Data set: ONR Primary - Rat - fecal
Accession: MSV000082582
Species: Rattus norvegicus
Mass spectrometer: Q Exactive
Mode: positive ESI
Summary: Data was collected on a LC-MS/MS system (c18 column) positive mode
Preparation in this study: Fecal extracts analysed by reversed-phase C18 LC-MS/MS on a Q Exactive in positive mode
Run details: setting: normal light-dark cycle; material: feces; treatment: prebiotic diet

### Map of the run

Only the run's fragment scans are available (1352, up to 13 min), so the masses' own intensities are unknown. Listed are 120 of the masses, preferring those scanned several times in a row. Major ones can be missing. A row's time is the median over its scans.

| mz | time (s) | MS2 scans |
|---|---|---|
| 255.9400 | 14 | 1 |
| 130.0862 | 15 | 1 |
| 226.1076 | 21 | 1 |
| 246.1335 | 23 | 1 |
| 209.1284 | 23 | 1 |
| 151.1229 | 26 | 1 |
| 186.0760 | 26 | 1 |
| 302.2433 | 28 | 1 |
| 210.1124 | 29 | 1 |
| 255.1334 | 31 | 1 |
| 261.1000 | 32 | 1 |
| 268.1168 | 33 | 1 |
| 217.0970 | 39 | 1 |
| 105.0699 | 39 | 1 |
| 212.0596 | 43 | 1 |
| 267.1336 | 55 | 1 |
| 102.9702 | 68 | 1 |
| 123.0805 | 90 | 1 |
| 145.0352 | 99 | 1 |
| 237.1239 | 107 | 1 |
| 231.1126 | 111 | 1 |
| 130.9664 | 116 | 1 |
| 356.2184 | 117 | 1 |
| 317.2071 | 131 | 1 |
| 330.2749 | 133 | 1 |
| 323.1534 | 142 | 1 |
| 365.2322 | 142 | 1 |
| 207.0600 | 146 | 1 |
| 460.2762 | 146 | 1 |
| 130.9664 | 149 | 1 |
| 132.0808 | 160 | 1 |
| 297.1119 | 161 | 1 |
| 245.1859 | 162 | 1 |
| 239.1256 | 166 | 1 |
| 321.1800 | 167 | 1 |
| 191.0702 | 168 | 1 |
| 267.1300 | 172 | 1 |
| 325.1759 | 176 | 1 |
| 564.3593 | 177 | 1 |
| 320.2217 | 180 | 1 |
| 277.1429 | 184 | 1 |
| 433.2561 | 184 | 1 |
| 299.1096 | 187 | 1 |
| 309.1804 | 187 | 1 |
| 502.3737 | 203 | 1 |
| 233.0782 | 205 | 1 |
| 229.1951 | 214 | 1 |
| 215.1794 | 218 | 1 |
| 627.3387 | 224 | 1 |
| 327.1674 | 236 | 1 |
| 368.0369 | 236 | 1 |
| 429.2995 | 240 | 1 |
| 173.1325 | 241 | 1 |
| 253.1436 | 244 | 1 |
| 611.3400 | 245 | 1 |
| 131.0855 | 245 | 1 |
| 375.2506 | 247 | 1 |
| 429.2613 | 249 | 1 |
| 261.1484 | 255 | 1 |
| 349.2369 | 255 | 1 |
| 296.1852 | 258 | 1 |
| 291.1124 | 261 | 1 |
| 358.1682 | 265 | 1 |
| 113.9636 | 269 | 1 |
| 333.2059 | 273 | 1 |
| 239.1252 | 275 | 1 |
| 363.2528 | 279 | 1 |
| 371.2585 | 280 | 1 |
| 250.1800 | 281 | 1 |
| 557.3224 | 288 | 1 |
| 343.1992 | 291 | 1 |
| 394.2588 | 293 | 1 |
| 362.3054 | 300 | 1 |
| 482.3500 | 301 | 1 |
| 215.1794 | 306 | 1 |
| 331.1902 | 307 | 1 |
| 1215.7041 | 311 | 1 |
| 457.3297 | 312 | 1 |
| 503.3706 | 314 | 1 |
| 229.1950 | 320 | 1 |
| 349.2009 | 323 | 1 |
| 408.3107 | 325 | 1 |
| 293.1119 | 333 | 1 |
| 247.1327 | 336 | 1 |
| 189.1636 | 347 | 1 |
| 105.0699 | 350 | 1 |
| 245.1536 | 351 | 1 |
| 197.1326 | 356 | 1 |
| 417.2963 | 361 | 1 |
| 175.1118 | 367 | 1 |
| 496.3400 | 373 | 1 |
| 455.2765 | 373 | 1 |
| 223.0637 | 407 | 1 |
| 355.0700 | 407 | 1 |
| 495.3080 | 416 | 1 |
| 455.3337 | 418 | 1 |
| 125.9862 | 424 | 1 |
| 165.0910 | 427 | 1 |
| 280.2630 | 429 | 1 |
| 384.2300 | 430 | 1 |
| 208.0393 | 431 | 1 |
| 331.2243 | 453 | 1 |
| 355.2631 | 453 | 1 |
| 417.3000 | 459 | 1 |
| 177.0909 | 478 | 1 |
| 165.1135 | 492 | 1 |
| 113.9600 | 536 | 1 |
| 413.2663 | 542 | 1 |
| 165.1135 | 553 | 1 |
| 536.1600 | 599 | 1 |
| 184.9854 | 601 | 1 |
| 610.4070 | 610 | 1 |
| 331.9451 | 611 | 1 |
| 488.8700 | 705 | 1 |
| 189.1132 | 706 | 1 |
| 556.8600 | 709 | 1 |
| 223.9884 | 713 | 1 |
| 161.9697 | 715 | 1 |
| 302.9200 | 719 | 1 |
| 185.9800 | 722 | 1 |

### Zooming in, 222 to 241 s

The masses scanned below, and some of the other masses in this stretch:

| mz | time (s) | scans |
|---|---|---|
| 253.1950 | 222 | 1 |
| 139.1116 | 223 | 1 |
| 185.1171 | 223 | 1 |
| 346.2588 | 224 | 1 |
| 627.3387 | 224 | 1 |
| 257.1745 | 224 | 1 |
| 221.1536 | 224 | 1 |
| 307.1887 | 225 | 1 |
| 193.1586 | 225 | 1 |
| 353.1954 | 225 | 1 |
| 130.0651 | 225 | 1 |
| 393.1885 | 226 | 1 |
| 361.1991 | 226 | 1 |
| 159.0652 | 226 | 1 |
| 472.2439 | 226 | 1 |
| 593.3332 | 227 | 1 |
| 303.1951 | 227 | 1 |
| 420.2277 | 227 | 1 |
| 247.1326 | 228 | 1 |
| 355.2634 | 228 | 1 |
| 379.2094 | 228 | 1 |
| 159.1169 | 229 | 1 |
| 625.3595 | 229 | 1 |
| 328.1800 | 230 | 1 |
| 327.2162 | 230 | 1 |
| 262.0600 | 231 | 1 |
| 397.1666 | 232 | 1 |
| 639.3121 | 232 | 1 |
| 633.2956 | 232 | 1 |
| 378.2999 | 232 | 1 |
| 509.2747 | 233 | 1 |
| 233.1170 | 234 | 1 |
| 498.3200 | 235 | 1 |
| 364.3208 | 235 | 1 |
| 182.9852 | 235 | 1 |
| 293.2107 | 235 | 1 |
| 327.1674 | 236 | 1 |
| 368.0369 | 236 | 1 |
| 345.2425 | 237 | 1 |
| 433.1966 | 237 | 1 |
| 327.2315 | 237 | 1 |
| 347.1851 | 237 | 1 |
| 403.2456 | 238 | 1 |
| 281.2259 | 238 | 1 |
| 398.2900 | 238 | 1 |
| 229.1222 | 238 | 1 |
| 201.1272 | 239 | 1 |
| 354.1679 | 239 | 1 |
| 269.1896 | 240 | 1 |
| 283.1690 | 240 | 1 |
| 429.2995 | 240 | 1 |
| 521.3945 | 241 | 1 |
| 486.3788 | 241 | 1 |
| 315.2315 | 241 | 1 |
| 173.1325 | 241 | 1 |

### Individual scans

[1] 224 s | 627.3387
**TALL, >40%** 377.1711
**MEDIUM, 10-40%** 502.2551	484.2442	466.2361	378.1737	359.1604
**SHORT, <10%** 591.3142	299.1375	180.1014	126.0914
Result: Ion formula probably C33H47N4O8+. Estimated probability 0.63.
Peaks: 126.0914 C7H12NO+; 180.1014 C10H14NO2+; 359.1604 C19H23N2O5+; 377.1711 C19H25N2O6+; 484.2442 C26H34N3O6+; 502.2551 C26H36N3O7+

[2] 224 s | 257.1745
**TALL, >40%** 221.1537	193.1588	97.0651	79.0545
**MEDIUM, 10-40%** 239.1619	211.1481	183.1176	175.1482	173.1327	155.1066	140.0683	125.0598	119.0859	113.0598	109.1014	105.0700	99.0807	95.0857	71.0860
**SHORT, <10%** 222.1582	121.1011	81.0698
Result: Composition C14H25O4+; not identified further. Estimated probability 1.00.
Peaks: 71.0860 C5H11+; 79.0545 C6H7+; 81.0698 C6H9+; 95.0857 C7H11+; 97.0651 C6H9O+; 99.0807 C6H11O+; 105.0700 C8H9+; 109.1014 C8H13+; 113.0598 C6H9O2+; 119.0859 C9H11+; 121.1011 C9H13+; 125.0598 C7H9O2+; 155.1066 C9H15O2+; 173.1327 C13H17+; 175.1482 C13H19+; 193.1588 C13H21O+; 221.1537 C14H21O2+

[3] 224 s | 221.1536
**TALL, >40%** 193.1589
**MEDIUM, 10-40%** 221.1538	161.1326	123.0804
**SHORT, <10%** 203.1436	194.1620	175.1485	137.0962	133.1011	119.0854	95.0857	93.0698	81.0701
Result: Composition C14H21O2+; not identified further. Estimated probability 1.00.
Peaks: 81.0701 C6H9+; 93.0698 C7H9+; 95.0857 C7H11+; 119.0854 C9H11+; 123.0804 C8H11O+; 133.1011 C10H13+; 137.0962 C9H13O+; 161.1326 C12H17+; 175.1485 C13H19+; 193.1589 C13H21O+; 203.1436 C14H19O+; 221.1538 C14H21O2+ precursor

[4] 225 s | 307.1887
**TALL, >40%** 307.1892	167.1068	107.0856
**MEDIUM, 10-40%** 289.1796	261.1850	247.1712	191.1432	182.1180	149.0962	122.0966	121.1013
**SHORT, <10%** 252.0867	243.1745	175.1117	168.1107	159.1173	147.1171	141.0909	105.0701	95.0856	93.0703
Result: Ion formula probably C18H27O4+. Estimated probability 0.80.
Peaks: 93.0703 C7H9+; 95.0856 C7H11+; 105.0701 C8H9+; 107.0856 C8H11+; 121.1013 C9H13+; 141.0909 C8H13O2+; 147.1171 C11H15+; 149.0962 C10H13O+; 159.1173 C12H15+; 167.1068 C10H15O2+; 175.1117 C12H15O+; 191.1432 C13H19O+; 243.1745 C17H23O+; 261.1850 C17H25O2+; 289.1796 C18H25O3+; 307.1892 C18H27O4+ precursor

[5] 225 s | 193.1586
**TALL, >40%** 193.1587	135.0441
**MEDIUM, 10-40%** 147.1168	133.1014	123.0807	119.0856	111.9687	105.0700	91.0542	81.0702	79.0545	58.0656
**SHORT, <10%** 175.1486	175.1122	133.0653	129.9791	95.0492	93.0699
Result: Composition C13H21O+; not identified further. Estimated probability 0.99.
Peaks: 79.0545 C6H7+; 81.0702 C6H9+; 91.0542 C7H7+; 93.0699 C7H9+; 95.0492 C6H7O+; 105.0700 C8H9+; 119.0856 C9H11+; 123.0807 C8H11O+; 133.1014 C10H13+; 147.1168 C11H15+; 175.1486 C13H19+; 193.1587 C13H21O+ precursor

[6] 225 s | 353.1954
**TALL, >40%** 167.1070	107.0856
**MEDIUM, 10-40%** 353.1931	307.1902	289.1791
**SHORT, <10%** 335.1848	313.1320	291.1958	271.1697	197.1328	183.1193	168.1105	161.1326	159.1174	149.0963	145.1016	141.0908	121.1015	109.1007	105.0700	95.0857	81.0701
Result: Likely formula C19H28O6 ([M+H]+, ion C19H29O6+). Estimated probability 0.83.
Peaks: 81.0701 C6H9+; 95.0857 C7H11+; 105.0700 C8H9+; 107.0856 C8H11+; 109.1007 C8H13+; 121.1015 C9H13+; 141.0908 C8H13O2+; 145.1016 C11H13+; 149.0963 C10H13O+; 159.1174 C12H15+; 161.1326 C12H17+; 167.1070 C10H15O2+; 271.1697 C18H23O2+; 289.1791 C18H25O3+; 291.1958 C18H27O3+; 307.1902 C18H27O4+; 335.1848 C19H27O5+; 353.1931 C19H29O6+ precursor

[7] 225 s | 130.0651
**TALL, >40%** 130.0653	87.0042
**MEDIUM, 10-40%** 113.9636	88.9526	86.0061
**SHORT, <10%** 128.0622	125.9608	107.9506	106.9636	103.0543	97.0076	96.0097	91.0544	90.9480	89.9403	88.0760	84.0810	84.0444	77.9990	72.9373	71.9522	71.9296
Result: Ion formula probably C9H8N+. This ion alone may not settle the call.

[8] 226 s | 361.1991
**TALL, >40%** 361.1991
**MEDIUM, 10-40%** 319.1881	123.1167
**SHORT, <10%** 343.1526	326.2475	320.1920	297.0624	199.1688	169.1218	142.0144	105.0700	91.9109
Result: Mass differences fit C2H2O to 319.1881. By mass alone: 123.1167 C9H15+, 105.0700 C8H9+. No formula scored well. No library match.

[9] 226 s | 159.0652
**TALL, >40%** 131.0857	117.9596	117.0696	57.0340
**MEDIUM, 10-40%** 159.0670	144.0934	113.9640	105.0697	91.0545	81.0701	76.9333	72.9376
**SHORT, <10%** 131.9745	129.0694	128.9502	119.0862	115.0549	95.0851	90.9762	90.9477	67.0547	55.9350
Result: Ion formula probably C7H11O4+. This scan alone may not settle the call.

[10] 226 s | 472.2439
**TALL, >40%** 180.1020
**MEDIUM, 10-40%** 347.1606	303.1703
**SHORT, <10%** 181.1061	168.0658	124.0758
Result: Ion formula probably C25H34N3O6+. This scan alone may not settle the call. Estimated probability 0.89.
Peaks: 124.0758 C7H10NO+; 168.0658 C8H10NO3+; 180.1020 C10H14NO2+; 303.1703 C17H23N2O3+; 347.1606 C18H23N2O5+

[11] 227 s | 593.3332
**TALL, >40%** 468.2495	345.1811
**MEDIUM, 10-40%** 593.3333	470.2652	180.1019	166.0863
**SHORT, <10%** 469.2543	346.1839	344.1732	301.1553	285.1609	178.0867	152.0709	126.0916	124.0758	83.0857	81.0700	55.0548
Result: [M+H]+ of C33H44N4O6; best candidate, uncertain: Urobilinogen, CCC1=C(C)C(Cc2[nH]c(Cc3[nH]c(CC4NC(=O)C(C)=C4CC)c(C)c3CCC(=O)O)c(CCC(=O)O)c2C)NC1=O. Estimated probability 0.54. Class: Tetrapyrroles and derivatives.
Ranked candidates for C33H44N4O6 [M+H]+: Urobilinogen, CCC1=C(C)C(Cc2[nH]c(Cc3[nH]c(CC4NC(=O)C(C)=C4CC)c(C)c3CCC(=O)O)c(CCC(=O)O)c2C)NC1=O (0.54); not listed (0.46)
Peaks: 55.0548 C4H7+; 81.0700 C6H9+; 83.0857 C6H11+; 124.0758 C7H10NO+; 126.0916 C7H12NO+; 152.0709 C8H10NO2+; 166.0863 C9H12NO2+; 178.0867 C10H12NO2+; 180.1019 C10H14NO2+; 285.1609 C17H21N2O2+; 301.1553 C17H21N2O3+; 345.1811 C19H25N2O4+; 468.2495 C26H34N3O5+; 470.2652 C26H36N3O5+; 593.3333 C33H45N4O6+ precursor

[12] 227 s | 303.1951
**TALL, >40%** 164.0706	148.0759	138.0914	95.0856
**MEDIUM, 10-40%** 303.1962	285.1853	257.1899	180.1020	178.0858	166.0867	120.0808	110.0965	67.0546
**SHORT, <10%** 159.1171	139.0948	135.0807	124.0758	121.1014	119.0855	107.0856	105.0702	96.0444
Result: Mass differences fit H2O to 285.1853, CH2O2 to 257.1899. By mass alone: 138.0914 C8H12NO+, 124.0758 C7H10NO+, 110.0965 C7H12N+, 96.0444 C5H6NO+, 95.0856 C7H11+, 67.0546 C5H7+. No formula scored well. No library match.

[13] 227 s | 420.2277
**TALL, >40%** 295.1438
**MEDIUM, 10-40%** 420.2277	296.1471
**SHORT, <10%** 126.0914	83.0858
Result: Likely formula C25H29N3O3 ([M+H]+, ion C25H30N3O3+). Estimated probability 0.70.
Peaks: 83.0858 C6H11+; 126.0914 C7H12NO+; 295.1438 C18H19N2O2+; 420.2277 C25H30N3O3+ precursor

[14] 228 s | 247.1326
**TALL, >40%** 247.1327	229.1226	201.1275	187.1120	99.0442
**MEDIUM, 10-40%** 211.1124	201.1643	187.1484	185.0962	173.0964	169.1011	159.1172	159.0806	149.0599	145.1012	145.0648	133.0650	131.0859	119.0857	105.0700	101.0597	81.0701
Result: Composition C15H19O3+; not identified further. Estimated probability 1.00.
Peaks: 81.0701 C6H9+; 99.0442 C5H7O2+; 101.0597 C5H9O2+; 105.0700 C8H9+; 119.0857 C9H11+; 131.0859 C10H11+; 133.0650 C9H9O+; 145.0648 C10H9O+; 145.1012 C11H13+; 149.0599 C9H9O2+; 159.0806 C11H11O+; 159.1172 C12H15+; 169.1011 C13H13+; 173.0964 C12H13O+; 185.0962 C13H13O+; 187.1120 C13H15O+; 201.1275 C14H17O+; 211.1124 C15H15O+; 229.1226 C15H17O2+; 247.1327 C15H19O3+ precursor

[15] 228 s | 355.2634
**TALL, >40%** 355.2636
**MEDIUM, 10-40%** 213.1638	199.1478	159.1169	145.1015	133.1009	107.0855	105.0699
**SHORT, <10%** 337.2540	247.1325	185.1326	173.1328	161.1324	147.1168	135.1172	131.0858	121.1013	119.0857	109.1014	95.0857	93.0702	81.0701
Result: Composition C24H35O2+; not identified further. Estimated probability 1.00.
Peaks: 81.0701 C6H9+; 93.0702 C7H9+; 95.0857 C7H11+; 105.0699 C8H9+; 107.0855 C8H11+; 109.1014 C8H13+; 119.0857 C9H11+; 121.1013 C9H13+; 131.0858 C10H11+; 133.1009 C10H13+; 135.1172 C10H15+; 145.1015 C11H13+; 147.1168 C11H15+; 159.1169 C12H15+; 161.1324 C12H17+; 173.1328 C13H17+; 185.1326 C14H17+; 199.1478 C15H19+; 213.1638 C16H21+; 337.2540 C24H33O+; 355.2636 C24H35O2+ precursor

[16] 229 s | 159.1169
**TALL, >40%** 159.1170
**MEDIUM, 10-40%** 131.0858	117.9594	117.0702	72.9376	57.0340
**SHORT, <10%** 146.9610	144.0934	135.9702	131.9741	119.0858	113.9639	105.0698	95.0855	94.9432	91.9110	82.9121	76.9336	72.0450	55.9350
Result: Composition C12H15+; not identified further. This scan alone may not settle the call.

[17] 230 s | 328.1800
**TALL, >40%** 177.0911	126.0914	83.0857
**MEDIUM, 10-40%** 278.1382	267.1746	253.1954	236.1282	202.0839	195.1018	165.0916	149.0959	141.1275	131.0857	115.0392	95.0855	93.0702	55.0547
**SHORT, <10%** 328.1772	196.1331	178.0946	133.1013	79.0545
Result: By mass alone: 165.0916 C10H13O2+, 141.1275 C9H17O+, 133.1013 C10H13+, 131.0857 C10H11+, 126.0914 C7H12NO+, 115.0392 C5H7O3+, 95.0855 C7H11+, 93.0702 C7H9+, 83.0857 C6H11+, 79.0545 C6H7+, 55.0547 C4H7+. No formula scored well. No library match.

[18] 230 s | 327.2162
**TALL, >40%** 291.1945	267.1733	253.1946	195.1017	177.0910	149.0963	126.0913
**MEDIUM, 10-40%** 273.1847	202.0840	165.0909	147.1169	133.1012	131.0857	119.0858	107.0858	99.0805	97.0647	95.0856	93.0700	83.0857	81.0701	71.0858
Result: Ion formula probably C18H31O5+. This scan alone may not settle the call. Estimated probability 0.88.
Peaks: 71.0858 C5H11+; 81.0701 C6H9+; 83.0857 C6H11+; 93.0700 C7H9+; 95.0856 C7H11+; 97.0647 C6H9O+; 99.0805 C6H11O+; 107.0858 C8H11+; 119.0858 C9H11+; 131.0857 C10H11+; 133.1012 C10H13+; 147.1169 C11H15+; 149.0963 C10H13O+; 165.0909 C10H13O2+; 177.0910 C11H13O2+; 195.1017 C11H15O3+; 273.1847 C18H25O2+; 291.1945 C18H27O3+

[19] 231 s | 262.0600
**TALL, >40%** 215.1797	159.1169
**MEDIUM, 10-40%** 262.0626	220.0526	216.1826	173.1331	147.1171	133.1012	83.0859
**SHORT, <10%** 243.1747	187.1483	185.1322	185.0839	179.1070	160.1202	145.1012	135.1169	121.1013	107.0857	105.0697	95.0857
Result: By mass alone: 83.0859 C6H11+. No formula scored well. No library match.

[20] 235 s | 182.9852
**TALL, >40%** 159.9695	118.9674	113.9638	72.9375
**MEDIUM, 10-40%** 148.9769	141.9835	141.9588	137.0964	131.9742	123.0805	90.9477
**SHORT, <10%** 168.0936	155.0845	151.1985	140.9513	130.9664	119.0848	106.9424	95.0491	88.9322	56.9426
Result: Likely inorganic or metal-containing ion. Estimated probability 0.80.

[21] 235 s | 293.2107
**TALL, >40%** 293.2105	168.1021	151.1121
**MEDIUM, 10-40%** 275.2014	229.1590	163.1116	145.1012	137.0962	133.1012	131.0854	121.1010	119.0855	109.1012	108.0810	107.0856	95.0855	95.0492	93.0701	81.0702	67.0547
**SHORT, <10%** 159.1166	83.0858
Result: Composition C18H29O3+; not identified further. This scan alone may not settle the call. Estimated probability 0.98.
Peaks: 67.0547 C5H7+; 81.0702 C6H9+; 83.0858 C6H11+; 93.0701 C7H9+; 95.0492 C6H7O+; 95.0855 C7H11+; 107.0856 C8H11+; 109.1012 C8H13+; 119.0855 C9H11+; 121.1010 C9H13+; 131.0854 C10H11+; 133.1012 C10H13+; 137.0962 C9H13O+; 145.1012 C11H13+; 151.1121 C10H15O+; 159.1166 C12H15+; 163.1116 C11H15O+; 229.1590 C16H21O+; 275.2014 C18H27O2+; 293.2105 C18H29O3+ precursor

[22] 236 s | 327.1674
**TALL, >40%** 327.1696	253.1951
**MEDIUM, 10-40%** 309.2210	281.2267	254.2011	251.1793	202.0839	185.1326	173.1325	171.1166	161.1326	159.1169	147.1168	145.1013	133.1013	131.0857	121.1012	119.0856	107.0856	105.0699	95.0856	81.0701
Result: Ion formula probably C17H24N2NaO3+. This scan alone may not settle the call. Estimated probability 0.79.
Peaks: 81.0701 C6H9+; 95.0856 C7H11+; 105.0699 C8H9+; 107.0856 C8H11+; 119.0856 C9H11+; 121.1012 C9H13+; 131.0857 C10H11+; 133.1013 C10H13+; 145.1013 C11H13+; 147.1168 C11H15+; 159.1169 C12H15+; 161.1326 C12H17+; 171.1166 C13H15+; 173.1325 C13H17+; 185.1326 C14H17+; 202.0839 C10H13NNaO2+; 327.1696 C17H24N2NaO3+ precursor

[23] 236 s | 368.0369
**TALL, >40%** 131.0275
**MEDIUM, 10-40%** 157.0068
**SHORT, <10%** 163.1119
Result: [M+H]+ of C14H13N3O5S2, probably 5'-hydroxymethyl-5'-desmethylmeloxicam, CN1C(C(=O)Nc2ncc(CO)s2)=C(O)c2ccccc2S1(=O)=O. Estimated probability 0.70.
Ranked candidates for C14H13N3O5S2 [M+H]+: 5'-hydroxymethyl-5'-desmethylmeloxicam, CN1C(C(=O)Nc2ncc(CO)s2)=C(O)c2ccccc2S1(=O)=O (0.70); Cc1cnc(N(O)C(=O)C2=C(O)c3ccccc3S(=O)(=O)N2C)s1 (0.04); not listed (0.26)
Peaks: 131.0275 C4H7N2OS+ from *Nc1ncc(CO)s1; 157.0068 C5H5N2O2S+ from *C(=O)Nc1ncc(CO)s1

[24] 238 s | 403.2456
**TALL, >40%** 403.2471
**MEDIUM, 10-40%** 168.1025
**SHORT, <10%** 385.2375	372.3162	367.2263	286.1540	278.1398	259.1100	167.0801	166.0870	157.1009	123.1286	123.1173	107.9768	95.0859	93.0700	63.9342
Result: Ion formula probably C22H36NaO5+.

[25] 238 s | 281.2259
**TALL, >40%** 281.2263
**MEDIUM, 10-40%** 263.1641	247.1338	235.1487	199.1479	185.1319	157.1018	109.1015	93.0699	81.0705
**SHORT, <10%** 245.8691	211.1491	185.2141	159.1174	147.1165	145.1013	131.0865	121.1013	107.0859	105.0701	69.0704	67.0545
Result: Likely formula C21H32O2 ([M+H-2H2O]+, ion C21H29+). Estimated probability 0.89. Class: Steroids and steroid derivatives.
Ranked candidates for C21H32O2 [M+H-2H2O]+: pregnenolone, CC(=O)C1CCC2C3CC=C4CC(O)CCC4(C)C3CCC12C (0.44); pregn-20-yne-3,17-diol, (3alpha,5beta,17alpha)-, C#CC1(O)CCC2C3CCC4CC(O)CCC4(C)C3CCC21C (0.06); not listed (0.50)
Peaks: 67.0545 C5H7+; 69.0704 C5H9+; 81.0705 C6H9+; 93.0699 C7H9+; 105.0701 C8H9+; 107.0859 C8H11+; 109.1015 C8H13+; 121.1013 C9H13+; 131.0865 C10H11+; 145.1013 C11H13+; 147.1165 C11H15+; 157.1018 C12H13+; 159.1174 C12H15+; 185.1319 C14H17+; 199.1479 C15H19+; 211.1491 C16H19+; 281.2263 C21H29+ precursor

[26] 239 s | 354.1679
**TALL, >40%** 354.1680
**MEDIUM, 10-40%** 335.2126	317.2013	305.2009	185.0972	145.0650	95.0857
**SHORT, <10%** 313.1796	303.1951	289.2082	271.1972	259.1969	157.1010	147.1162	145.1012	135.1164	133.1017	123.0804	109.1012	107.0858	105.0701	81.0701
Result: Ion formula probably C19H25NNaO4+. Estimated probability 0.55.
Ranked candidates for C19H25NO4 [M+Na]+: CC(C)=CCCC(C)=CCN1CC23C=CC(O2)C(C(=O)O)C3C1=O (0.32); not listed (0.68)
Peaks: 81.0701 C6H9+; 95.0857 C7H11+; 105.0701 C8H9+; 107.0858 C8H11+; 109.1012 C8H13+; 123.0804 C8H11O+; 133.1017 C10H13+; 135.1164 C10H15+; 145.0650 C10H9O+; 145.1012 C11H13+; 147.1162 C11H15+; 157.1010 C12H13+; 185.0972 C13H13O+; 354.1680 C19H25NNaO4+ precursor

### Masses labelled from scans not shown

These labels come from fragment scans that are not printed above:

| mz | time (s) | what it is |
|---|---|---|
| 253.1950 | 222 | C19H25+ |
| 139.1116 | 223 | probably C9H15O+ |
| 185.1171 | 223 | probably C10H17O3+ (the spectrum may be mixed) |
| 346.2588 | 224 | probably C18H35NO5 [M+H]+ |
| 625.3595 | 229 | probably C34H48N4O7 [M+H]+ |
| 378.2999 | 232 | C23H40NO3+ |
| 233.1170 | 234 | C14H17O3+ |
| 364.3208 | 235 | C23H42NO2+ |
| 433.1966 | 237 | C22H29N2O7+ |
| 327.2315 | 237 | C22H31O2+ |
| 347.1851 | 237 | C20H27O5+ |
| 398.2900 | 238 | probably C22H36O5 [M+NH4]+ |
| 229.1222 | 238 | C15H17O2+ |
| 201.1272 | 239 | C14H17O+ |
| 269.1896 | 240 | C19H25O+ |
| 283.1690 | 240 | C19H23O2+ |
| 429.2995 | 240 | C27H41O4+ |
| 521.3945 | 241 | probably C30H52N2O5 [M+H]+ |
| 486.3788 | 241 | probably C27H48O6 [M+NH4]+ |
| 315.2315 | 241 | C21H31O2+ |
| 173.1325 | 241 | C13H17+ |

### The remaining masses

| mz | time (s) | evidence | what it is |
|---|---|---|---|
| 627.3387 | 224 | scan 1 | tentatively C33H47N4O8+ |
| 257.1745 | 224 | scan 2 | C14H25O4+ |
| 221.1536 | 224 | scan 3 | C14H21O2+ |
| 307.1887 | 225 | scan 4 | tentatively C18H27O4+ |
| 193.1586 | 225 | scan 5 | C13H21O+ |
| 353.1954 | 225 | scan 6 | probably C19H28O6 [M+H]+ |
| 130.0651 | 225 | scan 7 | tentatively C9H8N+ |
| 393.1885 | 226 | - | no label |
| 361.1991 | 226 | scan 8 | no label |
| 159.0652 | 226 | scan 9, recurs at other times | tentatively C7H11O4+ (perhaps background, or a peak's tail) |
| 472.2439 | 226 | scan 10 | tentatively C25H34N3O6+ |
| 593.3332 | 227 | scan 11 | tentatively Urobilinogen, C33H44N4O6 [M+H]+ |
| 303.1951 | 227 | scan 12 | no label |
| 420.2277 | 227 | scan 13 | probably C25H29N3O3 [M+H]+ |
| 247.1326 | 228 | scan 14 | C15H19O3+ |
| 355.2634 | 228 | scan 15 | C24H35O2+ |
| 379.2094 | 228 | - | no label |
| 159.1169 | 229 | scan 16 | probably C12H15+ |
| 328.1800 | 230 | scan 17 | no label |
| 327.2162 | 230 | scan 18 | tentatively C18H31O5+ |
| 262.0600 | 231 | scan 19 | no label |
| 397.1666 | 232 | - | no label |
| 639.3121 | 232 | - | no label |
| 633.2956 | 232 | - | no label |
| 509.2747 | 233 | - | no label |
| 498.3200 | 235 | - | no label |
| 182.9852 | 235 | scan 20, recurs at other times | probably an inorganic or metal-containing ion (perhaps background, or a peak's tail) |
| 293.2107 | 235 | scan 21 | probably C18H29O3+ |
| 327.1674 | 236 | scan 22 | tentatively C17H24N2NaO3+ |
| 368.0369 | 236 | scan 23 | likely 5'-hydroxymethyl-5'-desmethylmeloxicam, C14H13N3O5S2 [M+H]+ |
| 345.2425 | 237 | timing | probably [M+H-2H2O]+ of the molecule that gives 398.2900 (C22H36O5) |
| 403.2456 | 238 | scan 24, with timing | probably [M+Na]+ of the molecule that gives 398.2900 (C22H36O5) |
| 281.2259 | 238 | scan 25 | probably C21H32O2 [M+H-2H2O]+ |
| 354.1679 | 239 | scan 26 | tentatively C19H25NNaO4+ |

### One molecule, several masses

- At 238 s, 3 masses probably come from one molecule, C22H36O5: 398.2900 [M+NH4]+, 403.2456 [M+Na]+ and 345.2425 [M+H-2H2O]+.